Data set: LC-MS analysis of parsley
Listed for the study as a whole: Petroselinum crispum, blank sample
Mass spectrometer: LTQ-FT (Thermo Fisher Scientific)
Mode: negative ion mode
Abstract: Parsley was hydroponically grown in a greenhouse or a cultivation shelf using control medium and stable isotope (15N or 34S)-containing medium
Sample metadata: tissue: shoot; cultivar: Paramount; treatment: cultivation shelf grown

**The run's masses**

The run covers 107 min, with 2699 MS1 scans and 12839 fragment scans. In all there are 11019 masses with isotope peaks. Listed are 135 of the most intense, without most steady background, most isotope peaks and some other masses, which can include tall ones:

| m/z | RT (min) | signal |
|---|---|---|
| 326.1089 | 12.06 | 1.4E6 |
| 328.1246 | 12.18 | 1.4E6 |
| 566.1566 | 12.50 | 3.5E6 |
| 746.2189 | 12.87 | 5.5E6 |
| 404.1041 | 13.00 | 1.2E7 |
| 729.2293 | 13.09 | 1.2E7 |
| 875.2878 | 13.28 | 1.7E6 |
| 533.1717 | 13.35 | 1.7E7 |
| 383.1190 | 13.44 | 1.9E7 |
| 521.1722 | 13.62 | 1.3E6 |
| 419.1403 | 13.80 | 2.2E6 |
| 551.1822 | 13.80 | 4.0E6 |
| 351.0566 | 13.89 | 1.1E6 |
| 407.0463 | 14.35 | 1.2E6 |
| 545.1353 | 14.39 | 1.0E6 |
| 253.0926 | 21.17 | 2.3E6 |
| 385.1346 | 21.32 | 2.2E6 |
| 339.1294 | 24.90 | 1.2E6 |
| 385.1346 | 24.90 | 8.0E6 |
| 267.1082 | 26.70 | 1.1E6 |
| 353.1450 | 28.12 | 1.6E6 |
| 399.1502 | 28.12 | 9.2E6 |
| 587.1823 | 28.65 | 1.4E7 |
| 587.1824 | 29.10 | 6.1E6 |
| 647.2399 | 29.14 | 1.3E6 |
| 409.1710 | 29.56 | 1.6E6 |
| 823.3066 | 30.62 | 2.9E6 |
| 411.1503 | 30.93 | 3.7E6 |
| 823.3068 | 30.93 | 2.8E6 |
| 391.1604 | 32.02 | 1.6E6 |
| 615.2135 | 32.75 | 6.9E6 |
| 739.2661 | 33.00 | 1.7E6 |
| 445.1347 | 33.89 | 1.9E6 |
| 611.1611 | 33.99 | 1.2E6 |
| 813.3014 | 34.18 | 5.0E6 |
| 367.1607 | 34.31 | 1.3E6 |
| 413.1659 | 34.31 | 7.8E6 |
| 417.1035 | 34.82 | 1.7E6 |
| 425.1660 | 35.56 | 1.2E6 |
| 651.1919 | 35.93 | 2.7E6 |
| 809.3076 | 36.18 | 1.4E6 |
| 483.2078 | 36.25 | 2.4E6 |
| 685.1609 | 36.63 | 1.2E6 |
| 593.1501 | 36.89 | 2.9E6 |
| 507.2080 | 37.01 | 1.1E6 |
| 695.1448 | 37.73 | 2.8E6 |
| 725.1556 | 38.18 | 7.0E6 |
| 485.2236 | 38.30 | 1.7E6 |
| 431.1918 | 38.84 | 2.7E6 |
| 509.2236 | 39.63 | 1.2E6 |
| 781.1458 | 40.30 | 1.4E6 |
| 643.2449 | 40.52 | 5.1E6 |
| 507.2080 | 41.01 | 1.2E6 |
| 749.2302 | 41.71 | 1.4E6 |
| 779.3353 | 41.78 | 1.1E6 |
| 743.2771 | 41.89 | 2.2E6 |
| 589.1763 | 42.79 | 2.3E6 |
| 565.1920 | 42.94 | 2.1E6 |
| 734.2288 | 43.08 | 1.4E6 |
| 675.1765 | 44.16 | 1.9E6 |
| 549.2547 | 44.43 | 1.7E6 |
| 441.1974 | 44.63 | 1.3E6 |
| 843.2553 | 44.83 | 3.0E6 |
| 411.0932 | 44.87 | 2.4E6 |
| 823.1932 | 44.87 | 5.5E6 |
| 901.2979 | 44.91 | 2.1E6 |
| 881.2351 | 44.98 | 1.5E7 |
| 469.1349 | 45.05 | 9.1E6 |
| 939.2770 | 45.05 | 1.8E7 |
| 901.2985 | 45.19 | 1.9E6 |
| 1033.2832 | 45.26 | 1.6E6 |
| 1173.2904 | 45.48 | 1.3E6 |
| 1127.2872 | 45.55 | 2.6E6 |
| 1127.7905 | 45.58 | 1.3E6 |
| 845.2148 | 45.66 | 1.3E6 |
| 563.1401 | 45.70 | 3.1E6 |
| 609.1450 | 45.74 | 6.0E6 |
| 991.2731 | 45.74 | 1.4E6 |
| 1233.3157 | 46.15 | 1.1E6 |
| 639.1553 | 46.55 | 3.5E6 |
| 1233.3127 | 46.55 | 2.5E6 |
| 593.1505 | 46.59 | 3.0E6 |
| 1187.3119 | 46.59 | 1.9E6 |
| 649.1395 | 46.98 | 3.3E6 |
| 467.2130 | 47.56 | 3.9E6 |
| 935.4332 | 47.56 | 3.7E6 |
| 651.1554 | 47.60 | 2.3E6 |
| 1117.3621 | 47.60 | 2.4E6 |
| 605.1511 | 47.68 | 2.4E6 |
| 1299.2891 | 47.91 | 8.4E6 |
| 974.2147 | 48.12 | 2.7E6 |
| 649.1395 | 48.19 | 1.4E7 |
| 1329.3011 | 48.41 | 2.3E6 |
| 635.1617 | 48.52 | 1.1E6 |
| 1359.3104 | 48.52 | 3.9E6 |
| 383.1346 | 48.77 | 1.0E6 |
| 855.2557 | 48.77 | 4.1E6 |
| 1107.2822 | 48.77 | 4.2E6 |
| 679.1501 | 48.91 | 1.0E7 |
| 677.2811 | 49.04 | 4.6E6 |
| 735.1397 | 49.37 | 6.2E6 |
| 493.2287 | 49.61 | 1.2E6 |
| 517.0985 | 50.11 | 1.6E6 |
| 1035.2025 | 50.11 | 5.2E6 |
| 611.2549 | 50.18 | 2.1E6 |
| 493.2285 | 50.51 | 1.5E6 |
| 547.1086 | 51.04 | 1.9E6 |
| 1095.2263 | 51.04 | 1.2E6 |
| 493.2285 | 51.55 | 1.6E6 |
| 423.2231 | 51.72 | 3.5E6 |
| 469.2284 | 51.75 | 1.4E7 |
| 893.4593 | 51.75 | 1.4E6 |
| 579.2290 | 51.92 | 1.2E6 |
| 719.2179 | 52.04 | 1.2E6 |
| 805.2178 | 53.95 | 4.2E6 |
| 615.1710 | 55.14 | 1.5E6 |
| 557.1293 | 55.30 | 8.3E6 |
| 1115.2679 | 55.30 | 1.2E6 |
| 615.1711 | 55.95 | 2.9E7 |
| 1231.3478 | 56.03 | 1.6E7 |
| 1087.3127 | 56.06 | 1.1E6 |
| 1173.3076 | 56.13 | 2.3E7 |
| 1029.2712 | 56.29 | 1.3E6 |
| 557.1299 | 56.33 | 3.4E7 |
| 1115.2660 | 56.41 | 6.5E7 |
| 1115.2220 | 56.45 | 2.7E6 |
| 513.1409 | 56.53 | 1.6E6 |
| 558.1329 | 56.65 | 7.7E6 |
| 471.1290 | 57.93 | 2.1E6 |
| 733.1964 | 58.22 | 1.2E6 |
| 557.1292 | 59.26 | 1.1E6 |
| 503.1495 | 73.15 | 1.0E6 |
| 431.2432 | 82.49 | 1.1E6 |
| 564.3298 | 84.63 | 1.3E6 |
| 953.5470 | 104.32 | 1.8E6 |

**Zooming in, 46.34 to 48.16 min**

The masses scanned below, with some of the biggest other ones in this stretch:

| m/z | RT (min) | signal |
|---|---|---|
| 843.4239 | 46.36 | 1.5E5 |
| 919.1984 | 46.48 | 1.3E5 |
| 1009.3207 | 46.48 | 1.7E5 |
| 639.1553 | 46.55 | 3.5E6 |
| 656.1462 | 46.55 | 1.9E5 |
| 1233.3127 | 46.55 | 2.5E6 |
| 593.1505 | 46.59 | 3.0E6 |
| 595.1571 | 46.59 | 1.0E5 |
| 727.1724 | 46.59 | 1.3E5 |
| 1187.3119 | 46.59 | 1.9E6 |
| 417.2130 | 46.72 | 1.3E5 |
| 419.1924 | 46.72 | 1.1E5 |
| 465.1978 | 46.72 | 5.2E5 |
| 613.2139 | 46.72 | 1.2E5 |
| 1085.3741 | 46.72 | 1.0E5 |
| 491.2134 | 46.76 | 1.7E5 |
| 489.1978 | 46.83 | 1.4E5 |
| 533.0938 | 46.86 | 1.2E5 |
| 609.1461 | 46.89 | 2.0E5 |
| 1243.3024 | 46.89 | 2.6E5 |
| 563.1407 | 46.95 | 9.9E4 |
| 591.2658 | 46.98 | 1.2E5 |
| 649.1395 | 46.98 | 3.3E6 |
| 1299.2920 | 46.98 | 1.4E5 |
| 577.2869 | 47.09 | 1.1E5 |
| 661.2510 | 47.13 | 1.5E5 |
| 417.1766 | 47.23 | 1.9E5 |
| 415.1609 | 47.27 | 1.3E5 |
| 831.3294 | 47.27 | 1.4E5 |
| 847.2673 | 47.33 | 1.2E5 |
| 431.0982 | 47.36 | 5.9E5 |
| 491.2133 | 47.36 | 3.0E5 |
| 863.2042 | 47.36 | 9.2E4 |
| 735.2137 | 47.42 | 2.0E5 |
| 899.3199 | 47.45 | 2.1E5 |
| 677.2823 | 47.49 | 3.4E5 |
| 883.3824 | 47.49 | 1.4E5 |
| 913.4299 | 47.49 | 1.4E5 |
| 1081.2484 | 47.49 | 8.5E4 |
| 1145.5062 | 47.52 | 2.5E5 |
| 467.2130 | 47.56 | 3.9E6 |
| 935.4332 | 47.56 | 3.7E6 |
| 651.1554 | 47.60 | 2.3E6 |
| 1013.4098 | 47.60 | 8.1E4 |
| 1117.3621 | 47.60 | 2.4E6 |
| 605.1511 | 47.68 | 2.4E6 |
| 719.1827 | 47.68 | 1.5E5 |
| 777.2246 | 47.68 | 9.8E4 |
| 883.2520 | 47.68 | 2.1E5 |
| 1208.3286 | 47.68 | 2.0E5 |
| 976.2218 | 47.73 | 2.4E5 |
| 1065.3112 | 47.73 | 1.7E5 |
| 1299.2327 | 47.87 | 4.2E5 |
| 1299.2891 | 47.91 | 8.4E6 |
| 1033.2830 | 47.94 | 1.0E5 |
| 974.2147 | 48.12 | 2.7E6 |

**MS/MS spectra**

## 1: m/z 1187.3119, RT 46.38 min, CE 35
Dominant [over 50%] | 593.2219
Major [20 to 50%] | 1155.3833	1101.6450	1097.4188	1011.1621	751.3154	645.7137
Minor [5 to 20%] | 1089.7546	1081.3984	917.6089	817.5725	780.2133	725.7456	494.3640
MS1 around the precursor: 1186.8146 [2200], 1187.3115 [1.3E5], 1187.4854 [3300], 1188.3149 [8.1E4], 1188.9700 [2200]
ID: Ion formula probably C54H59O30-. This scan alone may not settle the call. Some main peaks are unassigned, so the spectrum may be mixed.

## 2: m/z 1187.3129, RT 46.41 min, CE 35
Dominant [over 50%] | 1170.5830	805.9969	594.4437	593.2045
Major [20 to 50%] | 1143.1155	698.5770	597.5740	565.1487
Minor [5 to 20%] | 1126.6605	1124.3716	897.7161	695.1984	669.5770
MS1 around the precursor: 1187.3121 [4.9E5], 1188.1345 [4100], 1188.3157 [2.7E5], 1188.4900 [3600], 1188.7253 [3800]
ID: Ion formula probably C54H59O30-. This scan alone may not settle the call. Some main peaks are unassigned, so the spectrum may be mixed.

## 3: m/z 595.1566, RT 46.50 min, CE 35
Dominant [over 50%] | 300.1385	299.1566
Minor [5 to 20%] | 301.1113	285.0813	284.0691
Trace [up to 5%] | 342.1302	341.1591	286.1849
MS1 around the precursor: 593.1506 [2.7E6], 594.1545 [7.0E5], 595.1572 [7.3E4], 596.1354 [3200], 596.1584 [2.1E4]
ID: Ion formula probably C27H29O15-. What was isolated is the M+2 isotope of that ion.

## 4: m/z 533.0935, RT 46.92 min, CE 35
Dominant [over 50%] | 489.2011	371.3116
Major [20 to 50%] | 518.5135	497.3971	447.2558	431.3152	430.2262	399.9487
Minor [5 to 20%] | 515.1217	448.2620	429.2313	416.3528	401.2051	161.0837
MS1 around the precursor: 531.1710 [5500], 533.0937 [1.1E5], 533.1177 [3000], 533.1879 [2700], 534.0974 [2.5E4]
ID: Ion formula probably C24H21O14-. Some main peaks are unassigned, so the spectrum may be mixed.

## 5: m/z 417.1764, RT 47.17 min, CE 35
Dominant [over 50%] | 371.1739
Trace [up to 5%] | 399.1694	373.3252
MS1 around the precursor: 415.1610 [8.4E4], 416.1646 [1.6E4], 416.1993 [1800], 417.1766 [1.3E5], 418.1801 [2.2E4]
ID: Formula candidates: C20H25N4O6- 0.09. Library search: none.

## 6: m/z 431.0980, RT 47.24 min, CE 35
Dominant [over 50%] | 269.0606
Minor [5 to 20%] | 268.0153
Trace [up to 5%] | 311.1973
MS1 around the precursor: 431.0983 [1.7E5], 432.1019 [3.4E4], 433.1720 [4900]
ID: Ion formula C21H19O10-; adduct and structure open. Estimated probability 0.94.

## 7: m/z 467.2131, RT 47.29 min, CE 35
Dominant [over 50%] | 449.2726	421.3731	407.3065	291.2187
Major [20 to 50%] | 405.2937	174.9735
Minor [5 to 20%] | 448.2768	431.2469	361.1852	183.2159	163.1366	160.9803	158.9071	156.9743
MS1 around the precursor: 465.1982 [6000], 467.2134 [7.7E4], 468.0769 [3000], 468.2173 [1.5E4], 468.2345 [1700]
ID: Ion formula probably C20H35O12-. Some main peaks are unassigned, so the spectrum may be mixed.

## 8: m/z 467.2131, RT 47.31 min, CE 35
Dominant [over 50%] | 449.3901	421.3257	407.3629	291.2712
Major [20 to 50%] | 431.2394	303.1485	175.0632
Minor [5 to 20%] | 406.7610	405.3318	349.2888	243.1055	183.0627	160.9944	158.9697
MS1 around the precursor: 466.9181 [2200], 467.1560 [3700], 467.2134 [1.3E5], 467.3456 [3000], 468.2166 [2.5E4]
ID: Ion formula probably C20H35O12-. This scan alone may not settle the call. Some main peaks are unassigned, so the spectrum may be mixed.

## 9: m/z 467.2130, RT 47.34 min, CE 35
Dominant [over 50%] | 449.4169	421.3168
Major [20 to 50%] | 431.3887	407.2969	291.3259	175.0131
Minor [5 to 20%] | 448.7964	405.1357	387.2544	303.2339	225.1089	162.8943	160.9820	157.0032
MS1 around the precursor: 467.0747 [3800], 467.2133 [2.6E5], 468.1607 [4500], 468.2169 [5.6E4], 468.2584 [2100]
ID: Ion formula probably C20H35O12-. Some main peaks are unassigned, so the spectrum may be mixed.

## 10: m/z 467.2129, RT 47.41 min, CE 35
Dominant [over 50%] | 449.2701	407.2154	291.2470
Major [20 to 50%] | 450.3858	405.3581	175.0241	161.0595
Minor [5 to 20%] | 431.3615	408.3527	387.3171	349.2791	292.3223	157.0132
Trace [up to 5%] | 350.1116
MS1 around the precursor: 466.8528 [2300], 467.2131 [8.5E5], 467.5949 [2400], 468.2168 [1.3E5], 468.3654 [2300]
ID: Ion formula probably C20H35O12-. Some main peaks are unassigned, so the spectrum may be mixed.

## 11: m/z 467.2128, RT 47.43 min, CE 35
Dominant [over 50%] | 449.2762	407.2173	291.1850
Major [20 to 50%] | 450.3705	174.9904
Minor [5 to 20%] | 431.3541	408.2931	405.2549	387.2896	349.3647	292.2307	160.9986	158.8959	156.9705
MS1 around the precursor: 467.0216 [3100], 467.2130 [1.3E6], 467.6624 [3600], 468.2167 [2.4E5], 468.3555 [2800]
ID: Ion formula probably C20H35O12-. This scan alone may not settle the call. Some main peaks are unassigned, so the spectrum may be mixed.

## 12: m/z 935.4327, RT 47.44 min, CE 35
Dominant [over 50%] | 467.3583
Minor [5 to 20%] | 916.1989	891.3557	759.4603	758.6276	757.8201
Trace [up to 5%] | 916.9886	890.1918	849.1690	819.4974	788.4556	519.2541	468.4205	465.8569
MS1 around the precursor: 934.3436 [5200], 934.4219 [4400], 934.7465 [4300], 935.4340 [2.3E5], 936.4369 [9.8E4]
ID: Likely formula C20H36O12 ([2M-H]-, ion C40H71O24-). Another ion of the same compound would help confirm this. Estimated probability 0.86.
Peaks:
  467.3583 = C24H51O8-

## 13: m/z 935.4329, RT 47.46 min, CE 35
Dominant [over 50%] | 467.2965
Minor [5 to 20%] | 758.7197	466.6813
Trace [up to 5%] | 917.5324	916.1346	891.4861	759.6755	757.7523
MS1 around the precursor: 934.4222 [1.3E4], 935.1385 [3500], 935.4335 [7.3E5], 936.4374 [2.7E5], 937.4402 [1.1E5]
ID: Likely formula C20H36O12 ([2M-H]-, ion C40H71O24-). Another ion of the same compound would help confirm this. Estimated probability 0.86.
Peaks:
  467.2965 = C33H39O2-

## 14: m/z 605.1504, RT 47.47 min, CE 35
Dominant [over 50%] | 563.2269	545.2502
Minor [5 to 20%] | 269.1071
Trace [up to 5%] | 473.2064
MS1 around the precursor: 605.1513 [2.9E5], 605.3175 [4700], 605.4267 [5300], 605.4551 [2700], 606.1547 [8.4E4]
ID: Ion formula C28H29O15-; adduct and structure open. This scan alone may not settle the call. Some main peaks are unassigned, so the spectrum may be mixed.

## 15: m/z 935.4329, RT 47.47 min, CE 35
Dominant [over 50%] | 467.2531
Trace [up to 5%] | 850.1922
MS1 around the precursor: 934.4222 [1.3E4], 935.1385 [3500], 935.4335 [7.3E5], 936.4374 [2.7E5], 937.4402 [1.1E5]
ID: Ion formula C40H71O24-; adduct and structure open. Another ion of the same compound would help confirm this.

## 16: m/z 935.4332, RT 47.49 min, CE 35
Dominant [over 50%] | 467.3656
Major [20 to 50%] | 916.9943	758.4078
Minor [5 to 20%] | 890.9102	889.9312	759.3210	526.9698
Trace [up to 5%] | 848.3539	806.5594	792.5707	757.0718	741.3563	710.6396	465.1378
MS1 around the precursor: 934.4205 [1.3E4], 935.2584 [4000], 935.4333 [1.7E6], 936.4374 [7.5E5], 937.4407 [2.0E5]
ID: Ion formula C40H71O24-; adduct and structure open. Another ion of the same compound would help confirm this.

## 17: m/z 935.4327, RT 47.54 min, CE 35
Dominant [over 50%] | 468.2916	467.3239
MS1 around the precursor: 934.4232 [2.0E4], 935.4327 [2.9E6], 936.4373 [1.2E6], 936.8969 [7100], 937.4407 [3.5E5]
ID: Likely formula C20H36O12 ([2M-H]-, ion C40H71O24-). Another ion of the same compound would help confirm this. Estimated probability 0.87.
Peaks:
  467.3239 = C23H47O9-

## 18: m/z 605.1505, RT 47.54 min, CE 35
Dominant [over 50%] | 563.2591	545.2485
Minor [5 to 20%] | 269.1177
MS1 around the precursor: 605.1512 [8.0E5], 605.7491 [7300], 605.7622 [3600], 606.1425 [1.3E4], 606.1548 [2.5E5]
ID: Ion formula C28H29O15-; adduct and structure open. This scan alone may not settle the call. Some main peaks are unassigned, so the spectrum may be mixed.

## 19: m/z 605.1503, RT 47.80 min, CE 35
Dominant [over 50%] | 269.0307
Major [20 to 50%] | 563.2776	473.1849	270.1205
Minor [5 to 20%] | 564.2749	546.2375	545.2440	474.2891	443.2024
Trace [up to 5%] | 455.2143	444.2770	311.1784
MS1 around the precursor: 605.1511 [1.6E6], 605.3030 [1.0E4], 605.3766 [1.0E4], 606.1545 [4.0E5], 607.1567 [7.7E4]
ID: Ion formula C28H29O15-; adduct and structure open. This scan alone may not settle the call.

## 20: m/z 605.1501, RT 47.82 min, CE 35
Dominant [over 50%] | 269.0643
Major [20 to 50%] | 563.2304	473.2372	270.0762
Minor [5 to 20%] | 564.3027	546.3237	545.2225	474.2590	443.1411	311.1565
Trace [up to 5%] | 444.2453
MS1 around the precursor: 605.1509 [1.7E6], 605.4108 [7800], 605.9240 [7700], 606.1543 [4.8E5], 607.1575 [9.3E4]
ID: Ion formula C28H29O15-; adduct and structure open. This scan alone may not settle the call.

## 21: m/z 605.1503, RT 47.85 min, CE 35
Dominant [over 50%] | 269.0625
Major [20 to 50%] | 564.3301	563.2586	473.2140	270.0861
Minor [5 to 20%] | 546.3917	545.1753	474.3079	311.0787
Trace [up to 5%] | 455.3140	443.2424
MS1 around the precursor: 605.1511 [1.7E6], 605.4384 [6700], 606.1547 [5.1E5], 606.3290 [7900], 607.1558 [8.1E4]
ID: Ion formula C28H29O15-; adduct and structure open. This scan alone may not settle the call. Some main peaks are unassigned, so the spectrum may be mixed.

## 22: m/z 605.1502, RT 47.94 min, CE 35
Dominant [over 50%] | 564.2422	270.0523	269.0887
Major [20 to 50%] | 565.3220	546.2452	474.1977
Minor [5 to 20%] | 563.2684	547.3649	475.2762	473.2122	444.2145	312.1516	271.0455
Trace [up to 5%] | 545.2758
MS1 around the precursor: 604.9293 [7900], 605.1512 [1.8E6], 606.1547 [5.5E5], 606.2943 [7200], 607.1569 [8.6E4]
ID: Ion formula probably C28H29O15-. Some main peaks are unassigned, so the spectrum may be mixed.

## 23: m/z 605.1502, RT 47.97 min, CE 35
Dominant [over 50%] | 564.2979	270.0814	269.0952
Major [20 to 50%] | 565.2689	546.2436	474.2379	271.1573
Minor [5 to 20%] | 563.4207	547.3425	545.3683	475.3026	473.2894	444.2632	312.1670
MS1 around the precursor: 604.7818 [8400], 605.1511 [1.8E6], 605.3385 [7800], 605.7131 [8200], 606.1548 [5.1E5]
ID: Ion formula probably C28H29O15-. This scan alone may not settle the call. Some main peaks are unassigned, so the spectrum may be mixed.

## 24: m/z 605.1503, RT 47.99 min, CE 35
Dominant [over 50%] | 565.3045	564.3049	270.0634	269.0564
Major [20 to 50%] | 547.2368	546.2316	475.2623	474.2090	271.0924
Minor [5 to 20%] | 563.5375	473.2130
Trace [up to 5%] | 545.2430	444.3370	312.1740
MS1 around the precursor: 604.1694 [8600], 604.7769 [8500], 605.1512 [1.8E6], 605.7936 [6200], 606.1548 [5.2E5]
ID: Ion formula probably C28H29O15-. This scan alone may not settle the call. Some main peaks are unassigned, so the spectrum may be mixed.

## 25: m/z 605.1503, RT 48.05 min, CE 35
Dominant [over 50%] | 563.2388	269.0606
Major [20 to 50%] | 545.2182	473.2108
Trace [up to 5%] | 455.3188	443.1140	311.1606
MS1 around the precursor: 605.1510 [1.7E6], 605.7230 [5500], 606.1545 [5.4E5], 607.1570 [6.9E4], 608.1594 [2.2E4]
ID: Ion formula probably C28H29O15-. Some main peaks are unassigned, so the spectrum may be mixed.

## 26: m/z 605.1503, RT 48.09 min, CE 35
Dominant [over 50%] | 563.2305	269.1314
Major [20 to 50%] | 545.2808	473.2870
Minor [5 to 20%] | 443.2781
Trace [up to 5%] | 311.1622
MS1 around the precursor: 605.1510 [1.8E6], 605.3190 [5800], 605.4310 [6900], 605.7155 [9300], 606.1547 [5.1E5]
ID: Ion formula probably C28H29O15-. This scan alone may not settle the call. Some main peaks are unassigned, so the spectrum may be mixed.

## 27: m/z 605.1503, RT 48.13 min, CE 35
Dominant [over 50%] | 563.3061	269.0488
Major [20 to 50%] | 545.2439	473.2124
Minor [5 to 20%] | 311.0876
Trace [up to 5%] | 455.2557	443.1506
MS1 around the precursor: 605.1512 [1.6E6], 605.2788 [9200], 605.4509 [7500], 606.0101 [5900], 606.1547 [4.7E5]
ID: Ion formula probably C28H29O15-. This scan alone may not settle the call. Some main peaks are unassigned, so the spectrum may be mixed.

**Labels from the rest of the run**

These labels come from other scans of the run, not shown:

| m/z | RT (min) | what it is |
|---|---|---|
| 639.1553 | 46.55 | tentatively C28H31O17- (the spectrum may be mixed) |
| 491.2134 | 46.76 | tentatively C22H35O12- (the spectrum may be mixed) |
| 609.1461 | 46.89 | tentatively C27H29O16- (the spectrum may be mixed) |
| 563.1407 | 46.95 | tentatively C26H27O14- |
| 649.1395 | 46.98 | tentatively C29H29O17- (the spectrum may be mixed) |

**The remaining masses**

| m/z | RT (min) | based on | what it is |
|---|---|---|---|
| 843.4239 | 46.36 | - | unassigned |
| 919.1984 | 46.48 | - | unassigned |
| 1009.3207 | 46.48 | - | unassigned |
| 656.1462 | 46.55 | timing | probably [M+NO3]- of the molecule that gives 639.1553 (tentatively C27H30O15) |
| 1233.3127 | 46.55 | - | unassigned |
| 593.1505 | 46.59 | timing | probably [M-H]- of the molecule that gives 639.1553 (tentatively C27H30O15) |
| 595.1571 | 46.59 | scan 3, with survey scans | probably an isotope peak of 593.1505 |
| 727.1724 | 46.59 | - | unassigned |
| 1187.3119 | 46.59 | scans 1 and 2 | tentatively C54H59O30- (the spectrum may be mixed) |
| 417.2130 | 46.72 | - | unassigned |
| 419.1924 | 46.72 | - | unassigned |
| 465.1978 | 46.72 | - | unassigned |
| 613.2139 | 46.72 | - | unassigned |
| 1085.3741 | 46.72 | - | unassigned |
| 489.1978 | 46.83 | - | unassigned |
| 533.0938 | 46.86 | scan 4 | tentatively C24H21O14- (the spectrum may be mixed) |
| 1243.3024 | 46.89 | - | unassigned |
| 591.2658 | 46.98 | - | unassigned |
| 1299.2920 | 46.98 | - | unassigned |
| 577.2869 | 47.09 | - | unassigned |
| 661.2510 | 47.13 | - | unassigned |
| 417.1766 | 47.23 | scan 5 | unassigned |
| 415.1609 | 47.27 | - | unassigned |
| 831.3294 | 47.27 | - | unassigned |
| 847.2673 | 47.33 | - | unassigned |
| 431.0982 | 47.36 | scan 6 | C21H19O10- |
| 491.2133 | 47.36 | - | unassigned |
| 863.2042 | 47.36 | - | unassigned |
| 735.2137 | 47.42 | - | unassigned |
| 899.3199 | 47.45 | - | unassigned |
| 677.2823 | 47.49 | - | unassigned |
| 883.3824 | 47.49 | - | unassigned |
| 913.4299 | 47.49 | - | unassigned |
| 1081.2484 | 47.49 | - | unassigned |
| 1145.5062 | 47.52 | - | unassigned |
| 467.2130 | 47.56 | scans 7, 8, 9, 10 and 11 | tentatively C20H35O12- (the spectrum may be mixed) |
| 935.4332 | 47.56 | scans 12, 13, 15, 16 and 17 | probably C20H36O12 [2M-H]- |
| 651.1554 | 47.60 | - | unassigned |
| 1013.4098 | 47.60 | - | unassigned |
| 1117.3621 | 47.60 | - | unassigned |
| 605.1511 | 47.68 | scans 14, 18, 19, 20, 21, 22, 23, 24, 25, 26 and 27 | probably C28H29O15- (the spectrum may be mixed) |
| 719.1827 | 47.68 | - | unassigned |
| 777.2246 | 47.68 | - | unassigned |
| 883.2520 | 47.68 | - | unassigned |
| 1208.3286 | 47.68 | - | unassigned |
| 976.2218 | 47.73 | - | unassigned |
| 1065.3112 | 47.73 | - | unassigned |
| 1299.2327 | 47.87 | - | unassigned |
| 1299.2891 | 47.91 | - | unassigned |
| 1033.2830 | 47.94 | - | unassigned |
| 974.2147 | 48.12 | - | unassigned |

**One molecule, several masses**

- At 46.55 min, 3 masses probably come from one molecule, C27H30O15: 639.1553 [M+HCOO]-, 593.1505 [M-H]- and 656.1462 [M+NO3]-.